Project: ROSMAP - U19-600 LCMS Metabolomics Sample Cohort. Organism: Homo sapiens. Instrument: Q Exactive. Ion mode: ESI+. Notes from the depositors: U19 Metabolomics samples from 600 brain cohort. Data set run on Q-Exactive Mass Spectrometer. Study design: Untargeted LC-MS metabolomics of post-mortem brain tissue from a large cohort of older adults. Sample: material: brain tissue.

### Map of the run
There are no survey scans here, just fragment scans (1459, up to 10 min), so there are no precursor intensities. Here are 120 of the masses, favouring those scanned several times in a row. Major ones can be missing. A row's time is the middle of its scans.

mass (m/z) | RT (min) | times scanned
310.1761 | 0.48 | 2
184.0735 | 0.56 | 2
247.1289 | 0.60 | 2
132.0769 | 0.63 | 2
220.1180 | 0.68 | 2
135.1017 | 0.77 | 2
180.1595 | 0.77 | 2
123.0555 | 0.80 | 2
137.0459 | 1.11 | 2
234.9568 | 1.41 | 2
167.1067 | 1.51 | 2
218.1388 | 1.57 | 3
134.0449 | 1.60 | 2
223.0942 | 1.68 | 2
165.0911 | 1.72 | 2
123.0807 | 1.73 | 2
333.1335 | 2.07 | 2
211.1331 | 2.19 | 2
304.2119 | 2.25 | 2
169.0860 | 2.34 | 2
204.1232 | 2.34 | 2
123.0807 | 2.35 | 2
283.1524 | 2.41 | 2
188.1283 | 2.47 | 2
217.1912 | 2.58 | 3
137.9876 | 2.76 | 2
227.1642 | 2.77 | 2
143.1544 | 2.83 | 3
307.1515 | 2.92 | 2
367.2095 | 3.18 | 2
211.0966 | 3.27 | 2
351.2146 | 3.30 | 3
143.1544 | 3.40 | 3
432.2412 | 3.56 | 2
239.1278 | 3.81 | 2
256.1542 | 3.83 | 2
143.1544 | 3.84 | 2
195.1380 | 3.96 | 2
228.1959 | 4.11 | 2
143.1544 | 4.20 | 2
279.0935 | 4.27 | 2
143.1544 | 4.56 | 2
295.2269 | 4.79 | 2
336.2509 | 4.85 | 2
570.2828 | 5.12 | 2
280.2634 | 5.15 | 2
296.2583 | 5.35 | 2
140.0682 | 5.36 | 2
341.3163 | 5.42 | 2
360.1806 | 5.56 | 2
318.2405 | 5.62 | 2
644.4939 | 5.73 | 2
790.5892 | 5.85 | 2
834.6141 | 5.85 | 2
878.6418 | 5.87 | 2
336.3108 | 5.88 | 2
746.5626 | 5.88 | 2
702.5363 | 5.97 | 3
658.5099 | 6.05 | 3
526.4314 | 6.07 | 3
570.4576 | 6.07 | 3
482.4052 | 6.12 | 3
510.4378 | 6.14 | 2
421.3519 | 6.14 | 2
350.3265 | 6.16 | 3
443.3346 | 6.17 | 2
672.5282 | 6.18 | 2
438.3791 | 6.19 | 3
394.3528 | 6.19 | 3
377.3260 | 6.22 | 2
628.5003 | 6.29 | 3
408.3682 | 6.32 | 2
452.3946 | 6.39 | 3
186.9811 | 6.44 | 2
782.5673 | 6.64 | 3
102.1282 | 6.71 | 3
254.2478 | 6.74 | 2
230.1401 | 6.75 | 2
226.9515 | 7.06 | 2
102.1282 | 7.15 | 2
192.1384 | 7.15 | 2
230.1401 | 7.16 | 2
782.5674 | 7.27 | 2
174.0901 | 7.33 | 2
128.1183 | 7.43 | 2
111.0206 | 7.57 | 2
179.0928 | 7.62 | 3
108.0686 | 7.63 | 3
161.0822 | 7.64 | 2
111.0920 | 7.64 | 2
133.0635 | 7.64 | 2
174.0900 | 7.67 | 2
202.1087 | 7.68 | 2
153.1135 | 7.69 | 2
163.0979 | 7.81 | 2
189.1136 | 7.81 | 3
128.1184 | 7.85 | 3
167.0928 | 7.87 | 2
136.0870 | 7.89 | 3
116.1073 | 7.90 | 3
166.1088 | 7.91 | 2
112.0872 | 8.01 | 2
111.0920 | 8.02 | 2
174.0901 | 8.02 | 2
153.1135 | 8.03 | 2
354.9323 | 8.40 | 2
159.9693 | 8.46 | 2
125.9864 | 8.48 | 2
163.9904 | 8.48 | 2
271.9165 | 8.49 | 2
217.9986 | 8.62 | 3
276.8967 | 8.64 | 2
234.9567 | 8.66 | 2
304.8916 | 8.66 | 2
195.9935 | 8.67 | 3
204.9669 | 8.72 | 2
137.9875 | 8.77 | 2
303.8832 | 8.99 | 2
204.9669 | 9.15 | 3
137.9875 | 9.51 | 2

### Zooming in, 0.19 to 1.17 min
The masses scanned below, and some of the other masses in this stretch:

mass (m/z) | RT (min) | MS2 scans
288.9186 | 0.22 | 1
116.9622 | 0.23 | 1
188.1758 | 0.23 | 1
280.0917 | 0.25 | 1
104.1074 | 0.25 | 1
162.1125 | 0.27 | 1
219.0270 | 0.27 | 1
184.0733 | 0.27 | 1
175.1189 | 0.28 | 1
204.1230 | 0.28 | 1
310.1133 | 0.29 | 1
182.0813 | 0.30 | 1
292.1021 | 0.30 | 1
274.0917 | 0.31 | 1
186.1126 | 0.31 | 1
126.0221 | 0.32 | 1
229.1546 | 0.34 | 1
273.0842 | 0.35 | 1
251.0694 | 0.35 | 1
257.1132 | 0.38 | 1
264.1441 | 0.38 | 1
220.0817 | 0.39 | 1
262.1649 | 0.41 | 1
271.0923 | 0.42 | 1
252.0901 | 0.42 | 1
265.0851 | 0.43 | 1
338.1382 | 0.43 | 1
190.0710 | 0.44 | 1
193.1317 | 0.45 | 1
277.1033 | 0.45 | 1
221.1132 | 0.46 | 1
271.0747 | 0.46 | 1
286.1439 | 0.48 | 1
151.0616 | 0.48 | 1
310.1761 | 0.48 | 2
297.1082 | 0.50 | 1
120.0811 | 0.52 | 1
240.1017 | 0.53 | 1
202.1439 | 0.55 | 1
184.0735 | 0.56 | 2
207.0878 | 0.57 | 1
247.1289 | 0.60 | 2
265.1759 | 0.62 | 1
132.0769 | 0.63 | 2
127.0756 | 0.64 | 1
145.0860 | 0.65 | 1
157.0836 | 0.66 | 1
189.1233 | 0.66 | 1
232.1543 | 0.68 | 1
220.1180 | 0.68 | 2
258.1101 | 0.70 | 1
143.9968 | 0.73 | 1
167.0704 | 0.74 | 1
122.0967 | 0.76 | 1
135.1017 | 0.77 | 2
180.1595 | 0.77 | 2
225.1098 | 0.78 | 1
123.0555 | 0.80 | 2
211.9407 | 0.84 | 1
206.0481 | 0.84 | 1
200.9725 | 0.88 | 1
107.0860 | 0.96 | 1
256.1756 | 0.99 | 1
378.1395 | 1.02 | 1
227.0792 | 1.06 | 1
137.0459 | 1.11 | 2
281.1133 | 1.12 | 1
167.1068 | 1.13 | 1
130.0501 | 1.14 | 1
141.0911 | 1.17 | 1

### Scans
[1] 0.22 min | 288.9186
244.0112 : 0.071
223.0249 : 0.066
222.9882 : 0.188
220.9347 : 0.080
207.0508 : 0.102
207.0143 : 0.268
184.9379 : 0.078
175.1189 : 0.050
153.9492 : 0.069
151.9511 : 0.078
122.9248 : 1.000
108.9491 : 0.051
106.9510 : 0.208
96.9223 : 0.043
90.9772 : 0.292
Likely inorganic or metal-containing ion.

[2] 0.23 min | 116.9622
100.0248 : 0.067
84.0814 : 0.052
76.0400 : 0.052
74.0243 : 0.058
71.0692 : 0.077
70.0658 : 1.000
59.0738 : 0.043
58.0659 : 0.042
No annotation.

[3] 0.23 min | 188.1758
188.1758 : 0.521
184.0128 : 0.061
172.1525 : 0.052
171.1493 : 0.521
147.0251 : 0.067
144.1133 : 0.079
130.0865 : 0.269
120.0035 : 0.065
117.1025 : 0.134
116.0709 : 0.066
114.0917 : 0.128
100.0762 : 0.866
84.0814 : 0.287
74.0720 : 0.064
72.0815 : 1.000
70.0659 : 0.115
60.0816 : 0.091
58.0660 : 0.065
[M+H]+ of C9H21N3O, probably N1-Acetylspermidine, CC(=O)NCCCNCCCCN. Class: Carboximidic acids and derivatives.
Candidates for C9H21N3O [M+H]+, with the chance of each: N1-Acetylspermidine, CC(=O)NCCCNCCCCN: 0.78; N8-Acetylspermidine, CC(=O)NCCCCNCCCN: 0.03; not listed: 0.19
Peak assignments: 58.0660 C3H8N+; 60.0816 C3H10N+; 70.0659 C4H8N+; 72.0815 C4H10N+ (piece *CCCCN); 84.0814 C5H10N+; 100.0762 C5H10NO+ (piece *CCCNC(C)=O); 114.0917 C6H12NO+ (loss of C3H10N2); 117.1025 C5H13N2O+ (piece *NCCCNC(C)=O); 144.1133 C6H14N3O+ (loss of C3H8); 171.1493 C9H19N2O+ (loss of NH3); 188.1758 C9H22N3O+ (precursor)

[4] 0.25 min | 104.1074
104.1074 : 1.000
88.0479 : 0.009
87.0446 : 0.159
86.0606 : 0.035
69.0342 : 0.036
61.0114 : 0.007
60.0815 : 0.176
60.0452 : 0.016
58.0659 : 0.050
The ion is C5H14NO+. Possibly formed in the source.

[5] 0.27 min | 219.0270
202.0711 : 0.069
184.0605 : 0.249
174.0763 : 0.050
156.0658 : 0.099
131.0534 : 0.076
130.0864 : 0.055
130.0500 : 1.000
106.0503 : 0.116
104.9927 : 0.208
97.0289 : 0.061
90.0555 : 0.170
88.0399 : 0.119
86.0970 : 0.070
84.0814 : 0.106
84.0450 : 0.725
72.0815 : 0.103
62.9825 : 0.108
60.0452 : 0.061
By mass alone: 130.0500 C5H8NO3+, 97.0289 C5H5O2+, 90.0555 C3H8NO2+, 88.0399 C3H6NO2+, 84.0450 C4H6NO+. Possible markers: 84.0450 (glutamate or glutamine fragment).

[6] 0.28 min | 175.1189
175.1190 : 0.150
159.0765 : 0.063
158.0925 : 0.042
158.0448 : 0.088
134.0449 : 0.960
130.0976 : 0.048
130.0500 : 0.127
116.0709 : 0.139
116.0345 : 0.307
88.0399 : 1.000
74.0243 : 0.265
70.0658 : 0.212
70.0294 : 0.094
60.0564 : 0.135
[M+H]+ of C6H14N4O2, probably Arginine, NC(N)=NCCCC(N)C(=O)O. Class: Carboxylic acids and derivatives.
Candidates for C6H14N4O2 [M+H]+, with the chance of each: Arginine, NC(N)=NCCCC(N)C(=O)O: 0.77; not listed: 0.23
Peak assignments: 70.0294 C3H4NO+; 70.0658 C4H8N+; 74.0243 C2H4NO2+; 88.0399 C3H6NO2+ (loss of C3H9N3); 116.0709 C5H10NO2+ (piece *CCCC(N)C(=O)O); 130.0976 C5H12N3O+ (loss of CH3NO); 158.0925 C6H12N3O2+ (loss of NH3); 175.1190 C6H15N4O2+ (precursor)

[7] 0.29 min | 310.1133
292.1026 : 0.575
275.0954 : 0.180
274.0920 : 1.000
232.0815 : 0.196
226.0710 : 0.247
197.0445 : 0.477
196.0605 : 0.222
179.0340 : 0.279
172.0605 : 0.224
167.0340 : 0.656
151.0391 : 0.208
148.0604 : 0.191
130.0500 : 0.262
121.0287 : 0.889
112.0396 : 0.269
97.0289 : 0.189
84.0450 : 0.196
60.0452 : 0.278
Tentatively N-acetylneuraminate, CC(=O)NC1C(O)CC(O)(C(=O)O)OC1C(O)C(O)CO (C11H19NO9, [M+H]+). Class: Organooxygen compounds.
Candidates for C11H19NO9 [M+H]+, with the chance of each: N-acetylneuraminate, CC(=O)NC1C(O)CC(O)(C(=O)O)OC1C(O)C(O)CO: 0.63; Aceneuramic acid, CC(=O)NC(C(O)CC(=O)C(=O)O)C(O)C(O)C(O)CO: 0.08; CC(=O)NC(C(O)C(O)CO)C1OC(O)(C(=O)O)CC1O: 0.04; CC(=O)NC1C(O)CC2(OC1C(O)C(O)CO)OC2(O)O: 0.03; not listed: 0.22
Peak assignments: 60.0452 C2H6NO+; 84.0450 C4H6NO+; 97.0289 C5H5O2+; 112.0396 C5H6NO2+; 121.0287 C7H5O2+; 130.0500 C5H8NO3+; 148.0604 C5H10NO4+; 151.0391 C8H7O3+; 167.0340 C8H7O4+; 172.0605 C7H10NO4+; 179.0340 C9H7O4+; 196.0605 C9H10NO4+; 197.0445 C9H9O5+; 226.0710 C10H12NO5+; 232.0815 C9H14NO6+ (loss of C2H6O3)

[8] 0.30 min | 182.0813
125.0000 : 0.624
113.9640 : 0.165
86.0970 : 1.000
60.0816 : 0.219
The ion is C9H12NO3+.

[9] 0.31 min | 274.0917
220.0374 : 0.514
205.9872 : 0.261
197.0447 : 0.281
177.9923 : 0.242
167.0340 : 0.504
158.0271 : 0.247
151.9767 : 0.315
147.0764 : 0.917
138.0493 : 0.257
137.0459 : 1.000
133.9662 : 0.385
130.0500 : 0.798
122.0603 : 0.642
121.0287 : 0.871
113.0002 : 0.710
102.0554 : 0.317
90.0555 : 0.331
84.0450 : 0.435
Ion C11H16NO7+, likely [M+H-H2O]+ of C11H17NO8; structure open. This scan alone may not settle the call.
Candidates, with the chance of each: 5-N-Acetyl-2-deoxy-2,3-didehydro-neuraminic acid, CC(=O)NC1C(O)C=C(C(=O)O)OC1C(O)C(O)CO as [M+H-H2O]+: 0.23; N-acetylneuraminate, CC(=O)NC1C(O)CC(O)(C(=O)O)OC1C(O)C(O)CO as [M+H-2H2O]+: 0.18; not listed: 0.59
Peak assignments: 84.0450 C4H6NO+; 90.0555 C3H8NO2+; 102.0554 C4H8NO2+; 121.0287 C7H5O2+; 122.0603 C7H8NO+; 130.0500 C5H8NO3+; 137.0459 C4H9O5+; 167.0340 C8H7O4+; 197.0447 C9H9O5+ (loss of C2H7NO2); 220.0374 C11H8O5+•

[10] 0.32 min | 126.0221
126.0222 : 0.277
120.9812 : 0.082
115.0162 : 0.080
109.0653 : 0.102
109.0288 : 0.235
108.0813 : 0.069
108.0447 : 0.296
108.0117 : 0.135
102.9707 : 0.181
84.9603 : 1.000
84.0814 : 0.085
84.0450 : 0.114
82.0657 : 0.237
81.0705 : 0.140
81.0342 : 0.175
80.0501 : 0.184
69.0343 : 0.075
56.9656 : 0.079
The ion is C2H8NO3S+. Some main peaks are unassigned, so the spectrum may be mixed.

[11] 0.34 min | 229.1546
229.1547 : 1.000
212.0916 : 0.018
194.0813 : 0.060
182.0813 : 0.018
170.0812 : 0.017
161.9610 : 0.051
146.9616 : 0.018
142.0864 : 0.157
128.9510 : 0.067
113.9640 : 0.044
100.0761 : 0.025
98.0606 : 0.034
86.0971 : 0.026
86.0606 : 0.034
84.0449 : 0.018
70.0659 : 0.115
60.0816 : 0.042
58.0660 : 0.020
[M]+ of C11H21N2O3, probably Tmap, CC(C(=O)N1CCCC1C(=O)[O-])[N+](C)(C)C.
Candidates for C11H20N2O3 [M]+, with the chance of each: Tmap, CC(C(=O)N1CCCC1C(=O)[O-])[N+](C)(C)C: 0.75; not listed: 0.25
Peak assignments: 58.0660 C3H8N+; 60.0816 C3H10N+ protonated trimethylamine; 70.0659 C4H8N+ pyrrolinium (proline/pyrrolidine immonium); 84.0449 C4H6NO+; 86.0606 C4H8NO+; 86.0971 C5H12N+; 98.0606 C5H8NO+; 100.0761 C5H10NO+; 142.0864 C7H12NO2+ (loss of C4H9NO); 170.0812 C8H12NO3+ (loss of C3H9N); 229.1547 C11H21N2O3+ (precursor)

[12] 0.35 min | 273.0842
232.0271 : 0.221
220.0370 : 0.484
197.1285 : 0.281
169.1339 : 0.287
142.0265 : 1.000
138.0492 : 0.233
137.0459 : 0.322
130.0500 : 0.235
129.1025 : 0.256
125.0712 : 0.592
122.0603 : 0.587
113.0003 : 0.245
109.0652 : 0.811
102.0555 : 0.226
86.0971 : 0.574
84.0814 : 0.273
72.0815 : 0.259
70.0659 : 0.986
By mass alone: 137.0459 C5H5N4O+, 130.0500 C5H8NO3+, 129.1025 C6H13N2O+, 125.0712 C6H9N2O+, 122.0603 C7H8NO+, 109.0652 C7H9O+, 102.0555 C4H8NO2+, 86.0971 C5H12N+, 84.0814 C5H10N+, 72.0815 C4H10N+. Possible markers: 86.0971 (leucine or isoleucine immonium), 84.0814 (lysine or pipecolate immonium).

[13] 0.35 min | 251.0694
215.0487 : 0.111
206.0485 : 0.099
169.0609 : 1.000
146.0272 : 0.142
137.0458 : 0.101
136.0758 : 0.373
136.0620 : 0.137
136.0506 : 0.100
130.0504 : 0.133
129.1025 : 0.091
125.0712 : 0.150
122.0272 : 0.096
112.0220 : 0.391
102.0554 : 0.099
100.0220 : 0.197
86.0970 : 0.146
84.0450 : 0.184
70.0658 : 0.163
Ion C8H15N2O5S+, likely [M+H]+ of C8H14N2O5S; structure open. Class: Carboxylic acids and derivatives. This scan alone may not settle the call.
Peak assignments: 70.0658 C4H8N+; 84.0450 C4H6NO+; 86.0970 C5H12N+; 100.0220 C4H6NS+; 102.0554 C4H8NO2+; 112.0220 C5H6NS+; 122.0272 C3H8NO2S+; 125.0712 C6H9N2O+; 129.1025 C6H13N2O+; 130.0504 C5H8NO3+; 136.0758 C8H10NO+; 137.0458 C4H9O5+; 146.0272 C5H8NO2S+; 169.0609 C7H9N2O3+; 206.0485 C7H12NO4S+ (loss of CH3NO); 215.0487 C8H11N2O3S+ (loss of 2 H2O)

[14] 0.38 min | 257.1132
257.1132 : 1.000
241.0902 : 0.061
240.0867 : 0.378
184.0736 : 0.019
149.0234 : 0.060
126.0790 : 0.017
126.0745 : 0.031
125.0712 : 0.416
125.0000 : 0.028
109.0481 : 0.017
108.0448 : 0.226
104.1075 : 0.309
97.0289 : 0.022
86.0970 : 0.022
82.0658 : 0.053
Tentatively 1-(beta-Ribofuranosyl)-1,4-dihydronicotinamide, NC(=O)C1=CN(C2OC(CO)C(O)C2O)C=CC1 (C11H16N2O5, [M+H]+).
Candidates for C11H16N2O5 [M+H]+, with the chance of each: 1-(beta-Ribofuranosyl)-1,4-dihydronicotinamide, NC(=O)C1=CN(C2OC(CO)C(O)C2O)C=CC1: 0.53; O=C(NC1OC(CO)C(O)C1O)C1=CN=CCC1: 0.04; not listed: 0.43
Peak assignments: 82.0658 C5H8N+; 86.0970 C5H12N+; 97.0289 C5H5O2+; 104.1075 C5H14NO+; 108.0448 C6H6NO+; 125.0712 C6H9N2O+; 149.0234 C8H5O3+; 240.0867 C11H14NO5+ (loss of NH3); 257.1132 C11H17N2O5+ (precursor)

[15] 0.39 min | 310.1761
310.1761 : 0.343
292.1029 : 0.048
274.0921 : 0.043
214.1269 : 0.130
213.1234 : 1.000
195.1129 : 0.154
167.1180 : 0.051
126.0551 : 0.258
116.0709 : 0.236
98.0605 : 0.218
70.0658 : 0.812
[M+H]+ of C15H23N3O4; probably Pro-Pro-Pro, O=C(O)C1CCCN1C(=O)C1CCCN1C(=O)C1CCCN1 or a near isomer. Class: Polypeptides.
Peak assignments: 70.0658 C4H8N+; 98.0605 C5H8NO+; 116.0709 C5H10NO2+; 126.0551 C6H8NO2+; 167.1180 C9H15N2O+; 195.1129 C10H15N2O2+; 213.1234 C10H17N2O3+ (loss of C5H7NO); 310.1761 C15H24N3O4+ (precursor)

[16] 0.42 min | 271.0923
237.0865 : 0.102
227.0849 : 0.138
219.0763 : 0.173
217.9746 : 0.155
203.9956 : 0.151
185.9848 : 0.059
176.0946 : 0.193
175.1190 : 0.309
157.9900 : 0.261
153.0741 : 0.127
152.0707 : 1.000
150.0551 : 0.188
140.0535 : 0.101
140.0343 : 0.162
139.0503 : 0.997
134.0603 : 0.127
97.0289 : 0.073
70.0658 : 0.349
Ion C11H15N2O6+, likely [M+H]+ of C11H14N2O6; structure open.
Candidates for C11H14N2O6 [M+H]+, with the chance of each: 1 Beta-ribofuranosylpyridin-4-one 3-carboxamide, NC(=O)c1cn(C2OC(CO)C(O)C2O)ccc1=O: 0.13; not listed: 0.87
Peak assignments: 70.0658 C4H8N+; 97.0289 C5H5O2+; 134.0603 C8H8NO+; 139.0503 C6H7N2O2+; 140.0343 C6H6NO3+; 150.0551 C8H8NO2+; 152.0707 C8H10NO2+; 176.0946 C10H12N2O+•

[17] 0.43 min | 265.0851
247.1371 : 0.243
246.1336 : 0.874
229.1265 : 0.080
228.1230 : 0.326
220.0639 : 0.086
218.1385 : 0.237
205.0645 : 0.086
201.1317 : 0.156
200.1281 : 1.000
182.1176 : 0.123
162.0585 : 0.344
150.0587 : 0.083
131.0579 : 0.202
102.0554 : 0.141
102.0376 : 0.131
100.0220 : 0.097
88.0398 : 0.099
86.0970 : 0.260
Ion C9H17N2O5S+, likely [M+H]+ of C9H16N2O5S; structure open. Some main peaks are unassigned, so the spectrum may be mixed.

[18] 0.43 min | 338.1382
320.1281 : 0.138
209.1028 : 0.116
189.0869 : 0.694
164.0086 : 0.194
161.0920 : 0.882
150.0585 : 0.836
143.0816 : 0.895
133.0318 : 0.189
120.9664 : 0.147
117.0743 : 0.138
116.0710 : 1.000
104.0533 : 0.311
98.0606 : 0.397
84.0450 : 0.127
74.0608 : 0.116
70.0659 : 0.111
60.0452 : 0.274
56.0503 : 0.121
Tentatively Ser-Thr-Met, CSCCC(NC(=O)C(NC(=O)C(N)CO)C(C)O)C(=O)O or a related isomer (C12H23N3O6S, [M+H]+). Class: Carboxylic acids and derivatives.
Candidates for C12H23N3O6S [M+H]+, with the chance of each: Ser-Thr-Met, CSCCC(NC(=O)C(NC(=O)C(N)CO)C(C)O)C(=O)O: 0.41; not listed: 0.59
Peak assignments: 56.0503 C3H6N+; 60.0452 C2H6NO+; 70.0659 C4H8N+; 74.0608 C3H8NO+; 84.0450 C4H6NO+; 98.0606 C5H8NO+; 104.0533 C4H10NS+; 116.0710 C5H10NO2+; 133.0318 C5H9O2S+; 143.0816 C6H11N2O2+; 150.0585 C5H12NO2S+; 161.0920 C6H13N2O3+; 189.0869 C7H13N2O4+; 209.1028 C8H17O6+; 320.1281 C12H22N3O5S+ (loss of H2O)

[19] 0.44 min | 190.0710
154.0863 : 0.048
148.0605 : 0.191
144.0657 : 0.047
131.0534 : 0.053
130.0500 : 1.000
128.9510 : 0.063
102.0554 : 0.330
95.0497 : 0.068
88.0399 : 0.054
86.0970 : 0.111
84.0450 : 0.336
Tentatively N-acetyl-dl-glutamic acid, CC(=O)NC(CCC(=O)O)C(=O)O (C7H11NO5, [M+H]+). Class: Carboxylic acids and derivatives.
Candidates for C7H11NO5 [M+H]+, with the chance of each: N-acetyl-dl-glutamic acid, CC(=O)NC(CCC(=O)O)C(=O)O: 0.64; not listed: 0.36
Peak assignments: 84.0450 C4H6NO+; 88.0399 C3H6NO2+; 95.0497 C6H7O+ (loss of CH5NO4); 102.0554 C4H8NO2+ (loss of C3H4O3); 130.0500 C5H8NO3+ (loss of C2H4O2); 144.0657 C6H10NO3+ (loss of CH2O2); 148.0605 C5H10NO4+ (loss of C2H2O)

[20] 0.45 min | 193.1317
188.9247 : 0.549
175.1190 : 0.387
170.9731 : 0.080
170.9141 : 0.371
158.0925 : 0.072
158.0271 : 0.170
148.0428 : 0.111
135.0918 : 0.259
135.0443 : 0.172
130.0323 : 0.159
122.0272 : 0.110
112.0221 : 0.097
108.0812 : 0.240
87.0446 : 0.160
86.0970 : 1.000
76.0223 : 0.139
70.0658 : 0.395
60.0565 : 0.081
By mass alone: 135.0918 C8H11N2+, 86.0970 C5H12N+, 70.0658 C4H8N+. Possible markers: 86.0970 (leucine or isoleucine immonium), 70.0658 (proline immonium).

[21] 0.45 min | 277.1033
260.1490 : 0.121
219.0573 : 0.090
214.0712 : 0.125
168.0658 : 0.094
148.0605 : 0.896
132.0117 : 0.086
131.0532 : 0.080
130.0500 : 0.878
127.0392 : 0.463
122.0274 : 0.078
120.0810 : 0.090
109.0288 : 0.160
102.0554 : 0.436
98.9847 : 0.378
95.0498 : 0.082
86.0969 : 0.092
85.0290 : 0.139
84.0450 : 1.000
Tentatively .gamma.-Glutamyl-L-glutamic Acid, NC(CCC(=O)NC(CCC(=O)O)C(=O)O)C(=O)O (C10H16N2O7, [M+H]+).
Candidates for C10H16N2O7 [M+H]+, with the chance of each: .gamma.-Glutamyl-L-glutamic Acid, NC(CCC(=O)NC(CCC(=O)O)C(=O)O)C(=O)O: 0.54; Glu-glu, NC(CCC(=O)O)C(=O)NC(CCC(=O)O)C(=O)O: 0.06; not listed: 0.40
Peak assignments: 84.0450 C4H6NO+; 85.0290 C4H5O2+; 86.0969 C5H12N+; 95.0498 C6H7O+; 102.0554 C4H8NO2+; 109.0288 C6H5O2+; 120.0810 C8H10N+; 127.0392 C6H7O3+; 130.0500 C5H8NO3+; 148.0605 C5H10NO4+; 168.0658 C8H10NO3+; 214.0712 C9H12NO5+ (loss of CH5NO2)

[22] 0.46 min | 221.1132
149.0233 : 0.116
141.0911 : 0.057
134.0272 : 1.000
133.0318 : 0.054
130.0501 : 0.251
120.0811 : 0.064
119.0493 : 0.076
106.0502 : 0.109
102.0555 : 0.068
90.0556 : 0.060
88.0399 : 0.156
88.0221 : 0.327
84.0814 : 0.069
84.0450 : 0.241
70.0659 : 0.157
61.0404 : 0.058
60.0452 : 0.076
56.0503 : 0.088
Tentative composition C8H17N2O5+. This scan alone may not settle the call. Some main peaks are unassigned, so the spectrum may be mixed.

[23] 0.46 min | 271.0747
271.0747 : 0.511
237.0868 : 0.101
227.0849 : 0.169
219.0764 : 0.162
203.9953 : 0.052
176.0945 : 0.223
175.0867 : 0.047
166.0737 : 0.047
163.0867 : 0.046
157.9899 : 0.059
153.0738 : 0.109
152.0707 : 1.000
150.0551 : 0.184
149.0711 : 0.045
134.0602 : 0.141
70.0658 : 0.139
Tentatively Cc1ncc(CO)c(C2NC(C(=O)O)CS2)c1O (C11H14N2O4S, [M+H]+).
Candidates for C11H14N2O4S [M+H]+, with the chance of each: Cc1ncc(CO)c(C2NC(C(=O)O)CS2)c1O: 0.53; Cc1ncc(CO)c(C=NC(CS)C(=O)O)c1O (in silico): 0.07; not listed: 0.40
Peak assignments: 70.0658 C4H8N+; 134.0602 C8H8NO+; 149.0711 C8H9N2O+; 150.0551 C8H8NO2+; 152.0707 C8H10NO2+; 163.0867 C9H11N2O+; 175.0867 C10H11N2O+ (loss of CH4O3S); 176.0945 C10H12N2O+•; 219.0764 C11H11N2O3+; 227.0849 C10H15N2O2S+ (loss of CO2); 271.0747 C11H15N2O4S+ (precursor)

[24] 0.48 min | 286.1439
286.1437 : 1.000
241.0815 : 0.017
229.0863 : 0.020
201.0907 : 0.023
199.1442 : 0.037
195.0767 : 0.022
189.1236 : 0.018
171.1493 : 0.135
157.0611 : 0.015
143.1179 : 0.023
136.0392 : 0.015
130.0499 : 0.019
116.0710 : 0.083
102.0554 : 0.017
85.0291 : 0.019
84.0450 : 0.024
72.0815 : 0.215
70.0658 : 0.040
Tentative composition C17H20NO3+.
Peak assignments: 70.0658 C4H8N+; 72.0815 C4H10N+; 84.0450 C4H6NO+; 85.0291 C4H5O2+; 102.0554 C4H8NO2+; 116.0710 C5H10NO2+; 130.0499 C5H8NO3+; 136.0392 C7H6NO2+; 229.0863 C14H13O3+ (loss of C3H7N); 286.1437 C17H20NO3+ (precursor)

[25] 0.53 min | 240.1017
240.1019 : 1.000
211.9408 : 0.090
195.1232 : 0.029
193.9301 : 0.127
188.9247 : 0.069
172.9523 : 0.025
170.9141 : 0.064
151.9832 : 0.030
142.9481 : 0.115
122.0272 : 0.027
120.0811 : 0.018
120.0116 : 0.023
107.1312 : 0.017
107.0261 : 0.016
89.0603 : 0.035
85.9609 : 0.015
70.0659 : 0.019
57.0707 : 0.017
By mass alone: 120.0811 C8H10N+, 89.0603 C4H9O2+. Possible markers: 89.0603 (polyethylene glycol unit).

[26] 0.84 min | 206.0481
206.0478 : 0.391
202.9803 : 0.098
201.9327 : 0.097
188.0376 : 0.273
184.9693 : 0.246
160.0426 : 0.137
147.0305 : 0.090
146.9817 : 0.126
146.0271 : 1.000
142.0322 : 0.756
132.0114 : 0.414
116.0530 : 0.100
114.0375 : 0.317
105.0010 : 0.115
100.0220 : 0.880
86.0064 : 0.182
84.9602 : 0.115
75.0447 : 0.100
Ion C7H12NO4S+, likely [M+H]+ of C7H11NO4S; structure open. Class: Carboxylic acids and derivatives.
Candidates for C7H11NO4S [M+H]+, with the chance of each: CC(C(=O)O)C1NC(C(=O)O)CS1 (in silico): 0.09; CC(=O)C(O)C1NC(C(=O)O)CS1 (in silico): 0.06; not listed: 0.85
Peak assignments: 75.0447 C3H7O2+; 86.0064 C3H4NS+; 100.0220 C4H6NS+; 105.0010 C3H5O2S+; 114.0375 C5H8NS+ (loss of C2H4O4); 116.0530 C5H10NS+ (loss of C2H2O4); 132.0114 C4H6NO2S+ (loss of C3H6O2); 142.0322 C6H8NOS+ (loss of CH2O2 + H2O); 146.0271 C5H8NO2S+ (loss of C2H4O2); 160.0426 C6H10NO2S+ (loss of CH2O2); 188.0376 C7H10NO3S+ (loss of H2O); 206.0478 C7H12NO4S+ (precursor)

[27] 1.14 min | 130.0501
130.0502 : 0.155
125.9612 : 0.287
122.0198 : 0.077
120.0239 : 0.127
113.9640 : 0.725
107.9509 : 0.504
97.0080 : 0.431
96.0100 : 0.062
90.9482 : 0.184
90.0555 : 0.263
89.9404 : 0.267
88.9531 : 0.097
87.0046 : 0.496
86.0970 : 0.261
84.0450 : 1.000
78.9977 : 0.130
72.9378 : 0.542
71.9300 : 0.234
The ion is C5H8NO3+. Possibly formed in the source. Some main peaks are unassigned, so the spectrum may be mixed.

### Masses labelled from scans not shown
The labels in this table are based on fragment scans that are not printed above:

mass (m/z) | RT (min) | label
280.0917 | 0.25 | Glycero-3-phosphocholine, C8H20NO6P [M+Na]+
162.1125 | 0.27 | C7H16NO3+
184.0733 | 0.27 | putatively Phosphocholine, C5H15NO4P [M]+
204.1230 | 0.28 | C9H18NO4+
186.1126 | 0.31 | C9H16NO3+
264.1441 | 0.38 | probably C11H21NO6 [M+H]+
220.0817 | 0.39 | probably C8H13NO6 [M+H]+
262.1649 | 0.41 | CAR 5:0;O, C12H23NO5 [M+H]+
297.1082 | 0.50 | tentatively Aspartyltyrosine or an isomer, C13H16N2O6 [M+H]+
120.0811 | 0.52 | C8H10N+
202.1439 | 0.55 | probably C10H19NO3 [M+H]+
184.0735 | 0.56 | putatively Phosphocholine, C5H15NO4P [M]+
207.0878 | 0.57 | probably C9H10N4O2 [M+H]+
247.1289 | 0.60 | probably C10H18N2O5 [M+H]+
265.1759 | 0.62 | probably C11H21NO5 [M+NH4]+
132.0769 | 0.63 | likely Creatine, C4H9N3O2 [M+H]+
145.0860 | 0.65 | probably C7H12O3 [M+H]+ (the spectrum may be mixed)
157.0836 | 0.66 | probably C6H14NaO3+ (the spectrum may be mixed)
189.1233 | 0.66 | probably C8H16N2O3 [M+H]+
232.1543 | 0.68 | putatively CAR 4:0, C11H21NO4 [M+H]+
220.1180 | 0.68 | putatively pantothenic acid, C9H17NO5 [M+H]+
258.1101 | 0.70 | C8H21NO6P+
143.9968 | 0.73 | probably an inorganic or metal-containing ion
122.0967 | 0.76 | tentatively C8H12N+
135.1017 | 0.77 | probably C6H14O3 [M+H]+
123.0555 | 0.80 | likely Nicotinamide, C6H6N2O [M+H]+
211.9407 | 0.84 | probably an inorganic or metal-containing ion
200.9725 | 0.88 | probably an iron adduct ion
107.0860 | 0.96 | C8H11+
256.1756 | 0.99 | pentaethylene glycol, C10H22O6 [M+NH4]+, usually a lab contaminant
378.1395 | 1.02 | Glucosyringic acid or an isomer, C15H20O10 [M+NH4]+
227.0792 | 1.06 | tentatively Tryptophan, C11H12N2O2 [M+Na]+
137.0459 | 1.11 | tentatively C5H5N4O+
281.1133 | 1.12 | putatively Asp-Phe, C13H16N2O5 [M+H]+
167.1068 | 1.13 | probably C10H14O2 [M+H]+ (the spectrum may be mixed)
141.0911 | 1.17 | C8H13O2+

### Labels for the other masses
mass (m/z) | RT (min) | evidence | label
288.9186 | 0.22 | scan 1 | probably an inorganic or metal-containing ion
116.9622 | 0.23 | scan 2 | not assigned
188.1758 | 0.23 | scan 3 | likely N1-Acetylspermidine, C9H21N3O [M+H]+
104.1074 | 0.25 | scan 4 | probably C5H14NO+
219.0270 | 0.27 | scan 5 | not assigned
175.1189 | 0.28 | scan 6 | likely Arginine, C6H14N4O2 [M+H]+
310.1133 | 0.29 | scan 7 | tentatively N-acetylneuraminate, C11H19NO9 [M+H]+
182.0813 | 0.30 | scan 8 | probably C9H12NO3+
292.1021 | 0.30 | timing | probably [M+H-H2O]+ of the molecule that gives 310.1133 (tentatively N-acetylneuraminate)
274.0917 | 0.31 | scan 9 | probably C11H17NO8 [M+H-H2O]+
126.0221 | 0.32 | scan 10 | probably C2H8NO3S+ (the spectrum may be mixed)
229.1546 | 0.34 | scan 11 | likely Tmap, C11H21N2O3 [M]+
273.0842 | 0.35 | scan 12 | not assigned
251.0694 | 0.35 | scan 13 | probably C8H14N2O5S [M+H]+
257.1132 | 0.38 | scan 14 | tentatively 1-(beta-Ribofuranosyl)-1,4-dihydronicotinamide, C11H16N2O5 [M+H]+
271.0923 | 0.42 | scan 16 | probably C11H14N2O6 [M+H]+
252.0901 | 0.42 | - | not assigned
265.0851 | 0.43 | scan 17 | probably C9H16N2O5S [M+H]+ (the spectrum may be mixed)
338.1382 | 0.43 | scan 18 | tentatively Ser-Thr-Met or an isomer, C12H23N3O6S [M+H]+
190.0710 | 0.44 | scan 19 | tentatively N-acetyl-dl-glutamic acid, C7H11NO5 [M+H]+
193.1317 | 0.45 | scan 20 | not assigned
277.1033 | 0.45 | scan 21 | tentatively .gamma.-Glutamyl-L-glutamic Acid, C10H16N2O7 [M+H]+
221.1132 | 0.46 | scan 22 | tentatively C8H17N2O5+ (the spectrum may be mixed)
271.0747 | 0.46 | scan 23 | tentatively Cc1ncc(CO)c(C2NC(C(=O)O)CS2)c1O, C11H14N2O4S [M+H]+
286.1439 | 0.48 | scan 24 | tentatively C17H20NO3+
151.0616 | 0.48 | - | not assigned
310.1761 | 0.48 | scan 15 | likely Pro-Pro-Pro or an isomer, C15H23N3O4 [M+H]+
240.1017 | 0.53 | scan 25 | not assigned
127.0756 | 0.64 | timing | probably [M+H-H2O]+ of the molecule that gives 145.0860 (C7H12O3)
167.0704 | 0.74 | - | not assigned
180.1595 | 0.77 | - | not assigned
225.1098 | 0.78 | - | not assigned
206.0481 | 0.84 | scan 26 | probably C7H11NO4S [M+H]+
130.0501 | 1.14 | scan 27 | probably C5H8NO3+ (the spectrum may be mixed)

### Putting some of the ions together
- At 0.29 min, 2 masses probably come from one molecule, tentatively N-acetylneuraminate (C11H19NO9): 310.1133 [M+H]+ and 292.1021 [M+H-H2O]+.
- At 0.65 min, 2 masses probably come from one molecule, C7H12O3: 145.0860 [M+H]+ and 127.0756 [M+H-H2O]+.